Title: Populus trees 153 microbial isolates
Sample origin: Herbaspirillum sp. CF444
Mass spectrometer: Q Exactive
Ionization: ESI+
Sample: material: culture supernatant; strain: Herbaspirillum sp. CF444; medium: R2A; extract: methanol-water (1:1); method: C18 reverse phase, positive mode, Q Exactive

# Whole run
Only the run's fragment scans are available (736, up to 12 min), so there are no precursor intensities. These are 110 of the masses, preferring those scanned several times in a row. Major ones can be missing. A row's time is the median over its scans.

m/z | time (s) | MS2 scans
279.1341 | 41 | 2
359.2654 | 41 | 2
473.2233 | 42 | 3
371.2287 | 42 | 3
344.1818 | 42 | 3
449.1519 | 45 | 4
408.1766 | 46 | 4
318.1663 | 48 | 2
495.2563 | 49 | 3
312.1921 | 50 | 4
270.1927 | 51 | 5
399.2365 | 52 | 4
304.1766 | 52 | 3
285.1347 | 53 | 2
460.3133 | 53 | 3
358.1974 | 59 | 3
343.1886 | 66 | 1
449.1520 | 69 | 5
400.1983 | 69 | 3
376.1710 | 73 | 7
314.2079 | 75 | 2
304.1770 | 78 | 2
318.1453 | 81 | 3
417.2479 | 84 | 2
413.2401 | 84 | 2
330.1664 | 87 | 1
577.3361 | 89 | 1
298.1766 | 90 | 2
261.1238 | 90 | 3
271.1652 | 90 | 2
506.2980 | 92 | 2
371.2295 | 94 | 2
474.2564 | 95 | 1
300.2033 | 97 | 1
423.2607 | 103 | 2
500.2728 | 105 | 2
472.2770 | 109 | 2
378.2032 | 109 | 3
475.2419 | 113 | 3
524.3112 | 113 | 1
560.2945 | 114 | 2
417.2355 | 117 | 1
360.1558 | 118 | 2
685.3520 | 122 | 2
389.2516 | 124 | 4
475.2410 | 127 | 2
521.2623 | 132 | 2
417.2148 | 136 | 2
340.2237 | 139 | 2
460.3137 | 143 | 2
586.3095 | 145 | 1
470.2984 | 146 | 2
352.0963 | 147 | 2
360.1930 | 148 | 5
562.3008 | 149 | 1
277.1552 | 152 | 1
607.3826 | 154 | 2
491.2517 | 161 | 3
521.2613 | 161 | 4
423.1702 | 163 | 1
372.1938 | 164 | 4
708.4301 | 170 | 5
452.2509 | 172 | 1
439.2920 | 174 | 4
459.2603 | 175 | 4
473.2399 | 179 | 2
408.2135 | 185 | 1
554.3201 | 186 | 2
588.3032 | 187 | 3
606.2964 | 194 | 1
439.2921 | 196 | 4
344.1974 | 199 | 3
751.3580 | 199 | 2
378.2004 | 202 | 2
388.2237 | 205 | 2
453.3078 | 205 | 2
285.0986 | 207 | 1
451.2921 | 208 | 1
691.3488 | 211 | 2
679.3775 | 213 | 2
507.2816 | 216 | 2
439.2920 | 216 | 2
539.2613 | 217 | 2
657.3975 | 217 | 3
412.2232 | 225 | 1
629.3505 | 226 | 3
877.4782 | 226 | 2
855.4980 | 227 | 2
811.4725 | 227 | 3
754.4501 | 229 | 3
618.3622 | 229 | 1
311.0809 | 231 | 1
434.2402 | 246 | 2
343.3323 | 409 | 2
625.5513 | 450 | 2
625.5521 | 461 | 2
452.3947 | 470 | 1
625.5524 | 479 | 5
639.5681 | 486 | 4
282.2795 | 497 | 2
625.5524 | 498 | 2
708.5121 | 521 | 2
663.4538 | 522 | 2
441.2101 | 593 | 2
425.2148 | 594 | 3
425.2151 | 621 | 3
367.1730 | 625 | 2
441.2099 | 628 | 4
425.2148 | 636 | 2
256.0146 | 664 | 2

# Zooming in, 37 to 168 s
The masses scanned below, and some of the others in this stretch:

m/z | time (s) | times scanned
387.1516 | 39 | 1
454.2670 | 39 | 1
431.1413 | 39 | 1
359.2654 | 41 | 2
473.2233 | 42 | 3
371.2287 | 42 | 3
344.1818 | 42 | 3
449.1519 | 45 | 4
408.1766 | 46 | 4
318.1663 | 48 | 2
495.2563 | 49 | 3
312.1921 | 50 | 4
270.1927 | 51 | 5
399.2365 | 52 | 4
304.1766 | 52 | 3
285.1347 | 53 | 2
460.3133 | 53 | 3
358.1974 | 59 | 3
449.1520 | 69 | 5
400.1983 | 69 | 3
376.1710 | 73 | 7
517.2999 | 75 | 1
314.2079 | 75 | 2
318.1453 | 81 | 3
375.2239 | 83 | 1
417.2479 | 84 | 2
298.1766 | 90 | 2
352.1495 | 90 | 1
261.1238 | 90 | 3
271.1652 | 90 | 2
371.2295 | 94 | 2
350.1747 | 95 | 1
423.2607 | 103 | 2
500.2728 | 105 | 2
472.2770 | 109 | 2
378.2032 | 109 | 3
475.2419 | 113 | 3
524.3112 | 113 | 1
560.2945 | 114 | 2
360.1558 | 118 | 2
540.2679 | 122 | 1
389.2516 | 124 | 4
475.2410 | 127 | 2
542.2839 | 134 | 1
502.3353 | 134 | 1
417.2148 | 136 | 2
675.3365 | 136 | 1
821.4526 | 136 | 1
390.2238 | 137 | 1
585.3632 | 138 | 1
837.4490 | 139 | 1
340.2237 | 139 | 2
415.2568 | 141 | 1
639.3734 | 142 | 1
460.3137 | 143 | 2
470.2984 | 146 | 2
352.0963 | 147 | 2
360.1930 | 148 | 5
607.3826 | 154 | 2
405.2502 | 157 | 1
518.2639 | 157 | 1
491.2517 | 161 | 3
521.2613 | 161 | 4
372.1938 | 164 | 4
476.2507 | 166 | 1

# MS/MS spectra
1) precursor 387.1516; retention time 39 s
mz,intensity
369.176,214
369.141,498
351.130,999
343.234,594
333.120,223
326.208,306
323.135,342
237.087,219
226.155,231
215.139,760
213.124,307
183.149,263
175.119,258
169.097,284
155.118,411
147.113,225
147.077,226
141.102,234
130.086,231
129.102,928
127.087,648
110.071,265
Formula candidates: C15H23N4O8+ 0.56. The first would be C15H22N4O8 as [M+H]+. Under C15H23N4O8+: fragments: 369.141 C15H21N4O7+, 351.130 C15H19N4O6+, 333.120 C15H17N4O5+, 323.135 C14H19N4O5+, 237.087 C11H13N2O4+, 226.155 C11H20N3O2+, 215.139 C10H19N2O3+, 213.124 C10H17N2O3+, 183.149 C10H19N2O+, 175.119 C6H15N4O2+, 169.097 C8H13N2O2+, 155.118 C8H15N2O+, 147.113 C6H15N2O2+, 147.077 C5H11N2O3+, 141.102 C7H13N2O+, 130.086 C6H12NO2+, 127.087 C6H11N2O+, 110.071 C5H8N3+. Losses from the precursor: H2O to 369.141, 2 H2O to 351.130, 3 H2O to 333.120, CH2O2 + H2O to 323.135.

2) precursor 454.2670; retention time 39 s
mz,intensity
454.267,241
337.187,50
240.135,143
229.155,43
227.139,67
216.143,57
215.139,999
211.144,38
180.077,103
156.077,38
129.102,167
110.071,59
C21H36N5O6+; most likely C21H35N5O6 as [M+H]+. No structure assigned. (p = 0.94).
Annotated peaks: 110.071 C5H8N3+ | 180.077 C8H10N3O2+ | 215.139 C10H19N2O3+ | 227.139 C11H19N2O3+ | 229.155 C11H21N2O3+ | 240.135 C11H18N3O3+ | 337.187 C16H25N4O4+ | 454.267 precursor
Structure candidates for C21H35N5O6 [M+H]+, most likely first: 0.22 CC(C)C(NC(=O)C1CCCN1C(=O)C(CCCCN)NC(=O)C1CCC(=O)N1)C(=O)O (in silico) | 0.78 none of these

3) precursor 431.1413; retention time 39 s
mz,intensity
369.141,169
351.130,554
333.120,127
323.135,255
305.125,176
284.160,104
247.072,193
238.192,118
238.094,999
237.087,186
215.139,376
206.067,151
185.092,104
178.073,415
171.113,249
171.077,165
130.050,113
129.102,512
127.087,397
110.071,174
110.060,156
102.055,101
Formula candidates: C17H27N4O5S2+ 0.19. Small ions: 171.113 C8H15N2O2+, 171.077 C7H11N2O3+, 130.050 C5H8NO3+, 127.087 C6H11N2O+, 110.071 C5H8N3+, 110.060 C6H8NO+, 102.055 C4H8NO2+. Commonly read as 110.071 (histidine immonium), though other structures fit.

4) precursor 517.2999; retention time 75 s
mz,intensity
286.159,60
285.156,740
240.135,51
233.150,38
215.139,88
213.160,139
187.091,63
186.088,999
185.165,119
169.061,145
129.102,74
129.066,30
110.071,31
C22H41N6O8+; most likely C22H40N6O8 as [M+H]+. No structure assigned. (p = 0.91). Class: Carboxylic acids and derivatives.
Annotated peaks: 169.061 C7H9N2O3+ | 185.165 C10H21N2O+ | 186.088 C7H12N3O3+ | 213.160 C11H21N2O2+ | 215.139 C10H19N2O3+ | 240.135 C11H18N3O3+ | 285.156 C12H21N4O4+

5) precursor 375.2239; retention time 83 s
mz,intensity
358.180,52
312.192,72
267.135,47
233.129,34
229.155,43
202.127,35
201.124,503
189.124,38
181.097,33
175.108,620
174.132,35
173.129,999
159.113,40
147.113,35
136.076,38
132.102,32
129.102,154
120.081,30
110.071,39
C16H31N4O6+; most likely C16H30N4O6 as [M+H]+. No structure assigned. (p = 0.94).
Annotated peaks: 173.129 C8H17N2O2+ | 175.108 C7H15N2O3+ | 201.124 C9H17N2O3+ | 229.155 C11H21N2O3+ | 267.135 C13H19N2O4+ | 312.192 C15H26N3O4+ loss of CH5NO2

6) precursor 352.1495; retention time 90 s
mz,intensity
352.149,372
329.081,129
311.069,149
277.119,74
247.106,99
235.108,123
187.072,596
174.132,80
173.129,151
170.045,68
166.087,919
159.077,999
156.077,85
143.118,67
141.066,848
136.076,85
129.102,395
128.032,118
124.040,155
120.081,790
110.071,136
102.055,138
Tentatively Gly-Glu-Phe, NCC(=O)NC(CCC(=O)O)C(=O)NC(Cc1ccccc1)C(=O)O or a related isomer (C16H21N3O6, [M+H]+). (p = 0.63). Class: Carboxylic acids and derivatives.
Annotated peaks: 102.055 C4H8NO2+ | 110.071 C5H8N3+ | 124.040 C6H6NO2+ | 136.076 C8H10NO+ | 141.066 C6H9N2O2+ | 143.118 C7H15N2O+ | 156.077 C6H10N3O2+ | 159.077 C6H11N2O3+ | 166.087 C9H12NO2+ | 170.045 C7H8NO4+ | 173.129 C8H17N2O2+ | 187.072 C7H11N2O4+ | 235.108 C12H15N2O3+ | 277.119 C14H17N2O4+ loss of C2H5NO2 | 352.149 precursor

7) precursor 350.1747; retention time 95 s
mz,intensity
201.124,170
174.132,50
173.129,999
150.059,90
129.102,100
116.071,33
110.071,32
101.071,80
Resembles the [M+H]+ spectrum of H-Ile-Met-OH (CCC(C)C(N)C(=O)NC(CCSC)C(=O)O, m/z 263.1424); the precursor differs by +C3H5NO2. 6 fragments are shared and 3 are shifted. Ion C14H28N3O5S+, neutral C14H27N3O5S. The scaffold is a hypothesis.
Annotated peaks: 110.071 C5H8N3+ | 150.059 C5H12NO2S+ | 173.129 C8H17N2O2+

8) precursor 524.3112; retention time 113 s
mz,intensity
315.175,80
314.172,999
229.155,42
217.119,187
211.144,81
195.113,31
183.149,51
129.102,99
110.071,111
C25H42N5O7+; most likely C25H41N5O7 as [M+H]+. No structure assigned. (p = 0.95).
Annotated peaks: 110.071 C5H8N3+ | 183.149 C10H19N2O+ | 211.144 C11H19N2O2+ | 217.119 C9H17N2O4+ | 229.155 C11H21N2O3+ | 314.172 C14H24N3O5+
Structure candidates for C25H41N5O7 [M+H]+, most likely first: 0.16 CCC(C)C(NC(=O)C1CCCN1)C(=O)N1CCCC1C(=O)N1CCCC1C(=O)NC(C(=O)O)C(C)O (in silico) | 0.08 CC(C)CC(NC(=O)C1CCCN1)C(=O)N1CCCC1C(=O)N1CCCC1C(=O)NC(C(=O)O)C(C)O (in silico) | 0.76 none of these

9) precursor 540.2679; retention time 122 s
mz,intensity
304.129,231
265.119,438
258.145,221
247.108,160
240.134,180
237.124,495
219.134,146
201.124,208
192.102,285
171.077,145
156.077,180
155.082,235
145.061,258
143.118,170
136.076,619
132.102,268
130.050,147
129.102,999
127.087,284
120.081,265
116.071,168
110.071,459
C24H38N5O9+; most likely C24H37N5O9 as [M+H]+. No structure assigned. (p = 0.98).
Annotated peaks: 110.071 C5H8N3+ | 116.071 C5H10NO2+ | 127.087 C6H11N2O+ | 130.050 C5H8NO3+ | 132.102 C6H14NO2+ | 136.076 C8H10NO+ | 143.118 C7H15N2O+ | 145.061 C5H9N2O3+ | 155.082 C7H11N2O2+ | 156.077 C6H10N3O2+ | 171.077 C7H11N2O3+ | 192.102 C11H14NO2+ | 201.124 C9H17N2O3+ | 219.134 C9H19N2O4+ | 237.124 C12H17N2O3+ | 240.134 C11H18N3O3+ | 247.108 C13H15N2O3+ | 258.145 C11H20N3O4+ | 265.119 C13H17N2O4+ | 304.129 C15H18N3O4+

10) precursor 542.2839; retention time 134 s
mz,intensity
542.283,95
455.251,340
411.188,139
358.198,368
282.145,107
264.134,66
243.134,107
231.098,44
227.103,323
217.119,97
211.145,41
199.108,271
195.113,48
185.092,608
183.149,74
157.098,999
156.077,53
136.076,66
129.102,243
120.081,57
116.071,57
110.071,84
C24H40N5O9+; most likely C24H39N5O9 as [M+H]+. No structure assigned. (p = 0.96). Class: Polypeptides.
Annotated peaks: 110.071 C5H8N3+ | 116.071 C5H10NO2+ | 136.076 C8H10NO+ | 156.077 C6H10N3O2+ | 157.098 C7H13N2O2+ | 183.149 C10H19N2O+ | 185.092 C8H13N2O3+ | 195.113 C10H15N2O2+ | 199.108 C9H15N2O3+ | 211.145 C11H19N2O2+ | 217.119 C9H17N2O4+ | 227.103 C10H15N2O4+ | 231.098 C9H15N2O5+ | 243.134 C11H19N2O4+ | 264.134 C13H18N3O3+ | 282.145 C13H20N3O4+ | 358.198 C16H28N3O6+ | 411.188 C18H27N4O7+ | 455.251 C21H35N4O7+ loss of C3H5NO2 | 542.283 precursor
Structure candidates for C24H39N5O9 [M+H]+, most likely first: 0.12 CC(C)CC(NC(=O)C(CCC(=O)O)NC(=O)C1CCCN1C(=O)C1CCCN1C(=O)C(N)CO)C(=O)O (in silico) | 0.08 CCC(C)C(NC(=O)C(CCC(=O)O)NC(=O)C1CCCN1C(=O)C1CCCN1C(=O)C(N)CO)C(=O)O (in silico) | 0.80 none of these

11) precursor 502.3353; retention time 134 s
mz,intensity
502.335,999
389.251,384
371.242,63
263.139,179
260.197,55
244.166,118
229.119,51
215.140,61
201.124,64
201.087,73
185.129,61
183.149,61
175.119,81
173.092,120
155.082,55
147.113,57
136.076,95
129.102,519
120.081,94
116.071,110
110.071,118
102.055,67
Small ions: 173.092 C7H13N2O3+, 155.082 C7H11N2O2+, 147.113 C6H15N2O2+, 136.076 C8H10NO+, 116.071 C5H10NO2+, 110.071 C5H8N3+, 102.055 C4H8NO2+. Commonly read as 136.076 (tyrosine immonium), 110.071 (histidine immonium), though other structures fit.

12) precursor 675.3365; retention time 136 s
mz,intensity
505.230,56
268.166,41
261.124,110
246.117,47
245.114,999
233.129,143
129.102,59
C32H47N6O10+; most likely C32H46N6O10 as [M+H]+. No structure assigned. (p = 0.95).
Annotated peaks: 233.129 C13H17N2O2+ | 245.114 C10H17N2O5+ | 261.124 C14H17N2O3+ | 268.166 C13H22N3O3+ | 505.230 C24H33N4O8+

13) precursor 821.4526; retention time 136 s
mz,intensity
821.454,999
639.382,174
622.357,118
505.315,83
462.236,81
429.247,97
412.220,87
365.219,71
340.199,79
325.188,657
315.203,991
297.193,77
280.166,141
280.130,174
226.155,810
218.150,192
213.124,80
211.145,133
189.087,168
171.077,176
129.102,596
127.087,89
C37H61N10O11+; most likely C37H60N10O11 as [M+H]+. No structure assigned. (p = 0.83).
Annotated peaks: 127.087 C6H11N2O+ | 171.077 C7H11N2O3+ | 189.087 C7H13N2O4+ | 211.145 C11H19N2O2+ | 213.124 C10H17N2O3+ | 218.150 C9H20N3O3+ | 226.155 C11H20N3O2+ | 280.166 C14H22N3O3+ | 297.193 C14H25N4O3+ | 462.236 C22H32N5O6+ | 639.382 C29H51N8O8+ | 821.454 precursor

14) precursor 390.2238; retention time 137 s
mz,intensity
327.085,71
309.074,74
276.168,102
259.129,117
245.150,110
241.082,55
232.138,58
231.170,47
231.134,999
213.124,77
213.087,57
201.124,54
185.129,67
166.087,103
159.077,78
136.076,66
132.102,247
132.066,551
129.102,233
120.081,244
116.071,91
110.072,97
Formula candidates: C17H32N3O7+ 0.43. Small ions: 166.087 C9H12NO2+, 159.077 C6H11N2O3+, 136.076 C8H10NO+, 132.102 C6H14NO2+, 132.066 C5H10NO3+, 116.071 C5H10NO2+, 110.072 C5H8N3+.

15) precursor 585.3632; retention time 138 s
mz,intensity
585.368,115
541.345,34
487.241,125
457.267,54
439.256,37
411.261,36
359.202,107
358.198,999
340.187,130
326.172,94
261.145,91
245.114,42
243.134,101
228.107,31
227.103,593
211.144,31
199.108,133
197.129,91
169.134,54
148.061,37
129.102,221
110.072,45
Best ion formula, uncertain: C27H49N6O8+. (p = 0.75).
Annotated peaks: 110.072 C5H8N3+ | 169.134 C9H17N2O+ | 197.129 C10H17N2O2+ | 199.108 C9H15N2O3+ | 227.103 C10H15N2O4+ | 243.134 C11H19N2O4+ | 326.172 C15H24N3O5+ | 340.187 C16H26N3O5+ | 358.198 C16H28N3O6+ | 457.267 C21H37N4O7+ | 585.368 precursor

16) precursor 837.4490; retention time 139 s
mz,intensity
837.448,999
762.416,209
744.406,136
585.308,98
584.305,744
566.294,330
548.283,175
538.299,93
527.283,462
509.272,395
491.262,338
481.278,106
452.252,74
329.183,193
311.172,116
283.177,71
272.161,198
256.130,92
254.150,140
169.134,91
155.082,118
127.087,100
Losses from the precursor: C2H5NO2 to 762.416. Small ions: 169.134 C9H17N2O+, 155.082 C7H11N2O2+, 127.087 C6H11N2O+.

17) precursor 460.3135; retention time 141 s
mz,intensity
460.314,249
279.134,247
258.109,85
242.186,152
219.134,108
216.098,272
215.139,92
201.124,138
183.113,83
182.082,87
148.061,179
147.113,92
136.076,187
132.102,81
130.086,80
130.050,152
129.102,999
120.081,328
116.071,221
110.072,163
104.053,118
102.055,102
C21H42N5O6+; most likely C21H41N5O6 as [M+H]+. No structure assigned. (p = 0.88).
Annotated peaks: 102.055 C4H8NO2+ | 110.072 C5H8N3+ | 116.071 C5H10NO2+ | 130.050 C5H8NO3+ | 130.086 C6H12NO2+ | 132.102 C6H14NO2+ | 136.076 C8H10NO+ | 147.113 C6H15N2O2+ | 148.061 C5H10NO4+ | 182.082 C9H12NO3+ | 183.113 C9H15N2O2+ | 201.124 C9H17N2O3+ | 215.139 C10H19N2O3+ | 216.098 C8H14N3O4+ | 219.134 C9H19N2O4+ | 242.186 C12H24N3O2+ | 258.109 C10H16N3O5+ | 460.314 precursor

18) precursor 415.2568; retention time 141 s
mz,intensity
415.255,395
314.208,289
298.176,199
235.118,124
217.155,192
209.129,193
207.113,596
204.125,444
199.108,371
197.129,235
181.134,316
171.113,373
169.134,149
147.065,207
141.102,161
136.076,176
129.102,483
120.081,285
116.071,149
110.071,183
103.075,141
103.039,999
C19H35N4O6+; most likely C19H34N4O6 as [M+H]+. No structure assigned. This scan alone may not settle the call. (p = 0.75).
Annotated peaks: 103.039 C4H7O3+ | 103.075 C5H11O2+ | 110.071 C5H8N3+ | 116.071 C5H10NO2+ | 136.076 C8H10NO+ | 141.102 C7H13N2O+ | 147.065 C6H11O4+ | 169.134 C9H17N2O+ | 171.113 C8H15N2O2+ | 181.134 C10H17N2O+ | 197.129 C10H17N2O2+ | 199.108 C9H15N2O3+ | 207.113 C11H15N2O2+ | 209.129 C11H17N2O2+ | 217.155 C10H21N2O3+ | 235.118 C10H19O6+ | 298.176 C14H24N3O4+ | 314.208 C15H28N3O4+ | 415.255 precursor

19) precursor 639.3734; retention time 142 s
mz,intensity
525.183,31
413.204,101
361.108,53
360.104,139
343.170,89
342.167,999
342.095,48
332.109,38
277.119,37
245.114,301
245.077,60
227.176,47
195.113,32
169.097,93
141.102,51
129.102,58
C30H51N6O9+; most likely C30H50N6O9 as [M+H]+. No structure assigned. (p = 0.85).
Annotated peaks: 141.102 C7H13N2O+ | 169.097 C8H13N2O2+ | 227.176 C12H23N2O2+ | 245.114 C10H17N2O5+ | 342.167 C15H24N3O6+ | 360.104 C13H18N3O9+ | 413.204 C18H29N4O7+

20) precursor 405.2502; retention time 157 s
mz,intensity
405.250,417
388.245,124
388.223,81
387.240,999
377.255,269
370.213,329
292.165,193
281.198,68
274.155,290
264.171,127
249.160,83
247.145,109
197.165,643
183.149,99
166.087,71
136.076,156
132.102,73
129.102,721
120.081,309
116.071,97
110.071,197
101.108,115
Best ion formula, uncertain: C21H33N4O4+. (p = 0.84).
Annotated peaks: 101.108 C5H13N2+ | 110.071 C5H8N3+ | 116.071 C5H10NO2+ | 132.102 C6H14NO2+ | 136.076 C8H10NO+ | 166.087 C9H12NO2+ | 183.149 C10H19N2O+ | 197.165 C11H21N2O+ | 247.145 C14H19N2O2+ | 249.160 C14H21N2O2+ | 264.171 C14H22N3O2+ | 274.155 C15H20N3O2+ | 281.198 C14H25N4O2+ | 292.165 C15H22N3O3+ | 370.213 C21H28N3O3+ loss of H2O + NH3 | 377.255 C20H33N4O3+ loss of CO | 387.240 C21H31N4O3+ loss of H2O | 388.223 C21H30N3O4+ loss of NH3 | 405.250 precursor

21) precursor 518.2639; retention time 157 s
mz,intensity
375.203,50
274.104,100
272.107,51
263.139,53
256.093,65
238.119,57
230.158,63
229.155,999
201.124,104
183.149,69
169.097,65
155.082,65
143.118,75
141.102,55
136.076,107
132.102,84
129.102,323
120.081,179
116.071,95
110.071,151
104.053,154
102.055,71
Small ions: 169.097 C8H13N2O2+, 155.082 C7H11N2O2+, 143.118 C7H15N2O+, 141.102 C7H13N2O+, 136.076 C8H10NO+, 132.102 C6H14NO2+, 116.071 C5H10NO2+, 110.071 C5H8N3+, 102.055 C4H8NO2+. Commonly read as 110.071 (histidine immonium), though other structures fit.

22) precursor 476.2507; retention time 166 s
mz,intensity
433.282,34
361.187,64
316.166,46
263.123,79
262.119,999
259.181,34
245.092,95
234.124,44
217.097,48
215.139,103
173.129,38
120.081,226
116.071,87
C23H34N5O6+; most likely C23H33N5O6 as [M+H]+. No structure assigned. (p = 0.95).
Annotated peaks: 116.071 C5H10NO2+ | 215.139 C10H19N2O3+ | 217.097 C12H13N2O2+ | 234.124 C12H16N3O2+ | 245.092 C13H13N2O3+ | 262.119 C13H16N3O3+ | 316.166 C17H22N3O3+ | 361.187 C18H25N4O4+
Structure candidates for C23H33N5O6 [M+H]+, most likely first: 0.21 CC(C)C(NC(=O)C(CC(N)=O)NC(=O)C(N)Cc1ccccc1)C(=O)N1CCCC1C(=O)O (in silico) | 0.79 none of these

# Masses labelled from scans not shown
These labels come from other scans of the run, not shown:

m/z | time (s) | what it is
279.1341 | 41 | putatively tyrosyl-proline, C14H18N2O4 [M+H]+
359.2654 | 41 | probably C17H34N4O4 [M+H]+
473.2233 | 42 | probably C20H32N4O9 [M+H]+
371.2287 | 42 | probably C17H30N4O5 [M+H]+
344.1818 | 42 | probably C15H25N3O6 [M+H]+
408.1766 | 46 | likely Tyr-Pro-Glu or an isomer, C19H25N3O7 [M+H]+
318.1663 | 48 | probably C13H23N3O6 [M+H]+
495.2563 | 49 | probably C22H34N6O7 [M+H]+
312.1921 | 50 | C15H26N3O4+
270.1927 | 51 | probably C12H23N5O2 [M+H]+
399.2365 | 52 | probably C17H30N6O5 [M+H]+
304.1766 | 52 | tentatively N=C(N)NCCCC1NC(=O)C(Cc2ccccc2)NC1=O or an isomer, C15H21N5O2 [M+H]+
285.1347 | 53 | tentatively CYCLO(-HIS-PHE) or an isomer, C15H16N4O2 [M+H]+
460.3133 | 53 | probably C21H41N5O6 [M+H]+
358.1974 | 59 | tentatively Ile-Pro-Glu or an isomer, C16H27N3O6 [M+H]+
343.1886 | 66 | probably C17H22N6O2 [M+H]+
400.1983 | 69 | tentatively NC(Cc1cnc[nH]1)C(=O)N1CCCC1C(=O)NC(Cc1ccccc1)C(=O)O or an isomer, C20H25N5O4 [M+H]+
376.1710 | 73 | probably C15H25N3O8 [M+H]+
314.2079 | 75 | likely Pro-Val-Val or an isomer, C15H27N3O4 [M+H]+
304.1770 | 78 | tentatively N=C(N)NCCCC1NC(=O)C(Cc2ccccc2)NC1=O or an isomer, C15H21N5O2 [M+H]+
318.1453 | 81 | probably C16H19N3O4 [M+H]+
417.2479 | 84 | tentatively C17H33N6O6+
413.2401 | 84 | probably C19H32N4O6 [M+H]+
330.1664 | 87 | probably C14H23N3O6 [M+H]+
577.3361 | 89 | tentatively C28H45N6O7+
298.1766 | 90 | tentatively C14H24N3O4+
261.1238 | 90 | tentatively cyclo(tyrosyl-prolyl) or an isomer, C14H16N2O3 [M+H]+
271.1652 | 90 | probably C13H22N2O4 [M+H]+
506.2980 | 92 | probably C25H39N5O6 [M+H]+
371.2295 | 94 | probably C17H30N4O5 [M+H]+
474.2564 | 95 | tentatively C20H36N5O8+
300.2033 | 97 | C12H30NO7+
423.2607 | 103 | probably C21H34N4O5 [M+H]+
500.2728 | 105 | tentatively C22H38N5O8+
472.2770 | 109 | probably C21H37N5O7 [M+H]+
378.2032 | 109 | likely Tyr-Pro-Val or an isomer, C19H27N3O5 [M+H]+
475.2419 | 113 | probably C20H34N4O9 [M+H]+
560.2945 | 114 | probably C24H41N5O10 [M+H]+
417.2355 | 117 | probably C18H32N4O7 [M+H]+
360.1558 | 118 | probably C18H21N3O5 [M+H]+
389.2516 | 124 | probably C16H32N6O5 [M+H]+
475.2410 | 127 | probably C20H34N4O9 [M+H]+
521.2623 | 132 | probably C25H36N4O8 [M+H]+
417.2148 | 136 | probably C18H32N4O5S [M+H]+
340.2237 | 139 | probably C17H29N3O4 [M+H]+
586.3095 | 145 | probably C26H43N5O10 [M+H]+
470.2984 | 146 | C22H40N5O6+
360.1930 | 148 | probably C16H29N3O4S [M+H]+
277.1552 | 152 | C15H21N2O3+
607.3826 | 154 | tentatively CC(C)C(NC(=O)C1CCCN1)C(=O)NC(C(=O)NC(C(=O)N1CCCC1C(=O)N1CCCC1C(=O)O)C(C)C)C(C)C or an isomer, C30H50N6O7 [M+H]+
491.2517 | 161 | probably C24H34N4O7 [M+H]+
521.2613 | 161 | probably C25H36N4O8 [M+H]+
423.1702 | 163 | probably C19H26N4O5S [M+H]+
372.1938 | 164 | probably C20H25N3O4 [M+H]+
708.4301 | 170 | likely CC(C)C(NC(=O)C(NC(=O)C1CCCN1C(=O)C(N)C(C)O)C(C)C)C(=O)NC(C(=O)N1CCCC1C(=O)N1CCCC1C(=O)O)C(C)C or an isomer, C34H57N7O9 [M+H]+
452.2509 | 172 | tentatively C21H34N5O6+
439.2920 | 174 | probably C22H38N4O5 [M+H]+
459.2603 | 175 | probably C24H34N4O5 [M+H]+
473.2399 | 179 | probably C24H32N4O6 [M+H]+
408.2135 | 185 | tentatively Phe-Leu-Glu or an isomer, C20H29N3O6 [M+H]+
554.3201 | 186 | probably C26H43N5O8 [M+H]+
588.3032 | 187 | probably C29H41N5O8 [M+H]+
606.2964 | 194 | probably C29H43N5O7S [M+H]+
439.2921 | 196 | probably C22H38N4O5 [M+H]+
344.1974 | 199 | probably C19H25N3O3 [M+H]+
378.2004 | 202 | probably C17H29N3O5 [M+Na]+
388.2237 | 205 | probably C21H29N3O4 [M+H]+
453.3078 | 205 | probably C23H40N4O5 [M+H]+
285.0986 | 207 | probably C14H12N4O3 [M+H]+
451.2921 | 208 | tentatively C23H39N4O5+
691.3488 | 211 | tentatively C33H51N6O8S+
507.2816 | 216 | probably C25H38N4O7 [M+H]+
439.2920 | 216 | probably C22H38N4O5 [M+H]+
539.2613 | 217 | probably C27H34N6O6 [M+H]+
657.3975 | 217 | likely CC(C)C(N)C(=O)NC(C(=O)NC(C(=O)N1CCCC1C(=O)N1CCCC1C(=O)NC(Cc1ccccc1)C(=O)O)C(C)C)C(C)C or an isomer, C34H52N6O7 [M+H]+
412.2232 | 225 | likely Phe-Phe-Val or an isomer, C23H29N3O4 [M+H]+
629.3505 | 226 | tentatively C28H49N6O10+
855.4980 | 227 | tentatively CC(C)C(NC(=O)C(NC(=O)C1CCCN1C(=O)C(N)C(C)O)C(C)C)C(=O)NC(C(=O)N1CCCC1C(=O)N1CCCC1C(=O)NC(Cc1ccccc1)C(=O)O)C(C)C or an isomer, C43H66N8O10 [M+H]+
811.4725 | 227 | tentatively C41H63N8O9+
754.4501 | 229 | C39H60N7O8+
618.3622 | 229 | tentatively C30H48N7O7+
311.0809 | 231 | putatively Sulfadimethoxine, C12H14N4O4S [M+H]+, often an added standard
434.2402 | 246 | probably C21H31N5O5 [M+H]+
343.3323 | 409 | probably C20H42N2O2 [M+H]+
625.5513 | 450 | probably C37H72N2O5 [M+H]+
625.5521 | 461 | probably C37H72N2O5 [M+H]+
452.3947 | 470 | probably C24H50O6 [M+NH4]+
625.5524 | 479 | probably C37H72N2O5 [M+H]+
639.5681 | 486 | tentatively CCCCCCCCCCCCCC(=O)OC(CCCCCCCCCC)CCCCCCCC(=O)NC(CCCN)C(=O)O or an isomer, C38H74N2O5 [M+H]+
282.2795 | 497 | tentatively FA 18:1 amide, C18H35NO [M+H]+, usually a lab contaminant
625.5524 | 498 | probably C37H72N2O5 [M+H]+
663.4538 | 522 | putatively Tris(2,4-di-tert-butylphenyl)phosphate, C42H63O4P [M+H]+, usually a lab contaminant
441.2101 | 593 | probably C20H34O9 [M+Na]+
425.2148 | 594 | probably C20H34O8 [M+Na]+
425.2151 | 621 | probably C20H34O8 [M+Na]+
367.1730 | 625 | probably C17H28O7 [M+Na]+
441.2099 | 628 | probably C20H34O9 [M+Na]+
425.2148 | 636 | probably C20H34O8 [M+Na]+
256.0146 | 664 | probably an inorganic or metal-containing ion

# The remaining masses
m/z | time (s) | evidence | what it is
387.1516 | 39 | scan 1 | unassigned
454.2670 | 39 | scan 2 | probably C21H35N5O6 [M+H]+
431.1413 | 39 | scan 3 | unassigned
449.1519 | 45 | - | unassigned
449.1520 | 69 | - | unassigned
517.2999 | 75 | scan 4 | probably C22H40N6O8 [M+H]+
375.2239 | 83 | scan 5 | probably C16H30N4O6 [M+H]+
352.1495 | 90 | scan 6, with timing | tentatively Gly-Glu-Phe or an isomer, C16H21N3O6 [M+H]+, though it may just be [M+Na]+ of the molecule that gives 330.1664 (C14H23N3O6)
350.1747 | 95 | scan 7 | probably C14H27N3O5S [M+H]+
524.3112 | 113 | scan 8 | probably C25H41N5O7 [M+H]+
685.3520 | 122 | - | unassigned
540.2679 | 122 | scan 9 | probably C24H37N5O9 [M+H]+
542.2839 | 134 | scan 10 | probably C24H39N5O9 [M+H]+
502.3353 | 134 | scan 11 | unassigned
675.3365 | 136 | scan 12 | probably C32H46N6O10 [M+H]+
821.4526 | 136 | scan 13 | probably C37H60N10O11 [M+H]+
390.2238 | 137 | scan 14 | unassigned
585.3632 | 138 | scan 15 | tentatively C27H49N6O8+
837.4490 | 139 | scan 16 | unassigned
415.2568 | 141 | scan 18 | probably C19H34N4O6 [M+H]+
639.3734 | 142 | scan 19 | probably C30H50N6O9 [M+H]+
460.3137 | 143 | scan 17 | probably C21H41N5O6 [M+H]+
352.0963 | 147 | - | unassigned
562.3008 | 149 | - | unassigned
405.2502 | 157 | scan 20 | tentatively C21H33N4O4+
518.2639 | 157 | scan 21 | unassigned
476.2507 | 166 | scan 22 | probably C23H33N5O6 [M+H]+
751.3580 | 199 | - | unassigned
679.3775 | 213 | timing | probably [M+Na]+ of the molecule that gives 657.3975 (C34H52N6O7)
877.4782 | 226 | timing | probably [M+Na]+ of the molecule that gives 855.4980 (C43H66N8O10)
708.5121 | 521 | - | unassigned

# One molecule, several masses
- At 217 s, 2 masses probably come from one molecule, likely CC(C)C(N)C(=O)NC(C(=O)NC(C(=O)N1CCCC1C(=O)N1CCCC1C(=O)NC(Cc1ccccc1)C(=O)O)C(C)C)C(C)C or an isomer (C34H52N6O7): 657.3975 [M+H]+ and 679.3775 [M+Na]+.
- At 227 s, 2 masses probably come from one molecule, tentatively CC(C)C(NC(=O)C(NC(=O)C1CCCN1C(=O)C(N)C(C)O)C(C)C)C(=O)NC(C(=O)N1CCCC1C(=O)N1CCCC1C(=O)NC(Cc1ccccc1)C(=O)O)C(C)C or an isomer (C43H66N8O10): 855.4980 [M+H]+ and 877.4782 [M+Na]+.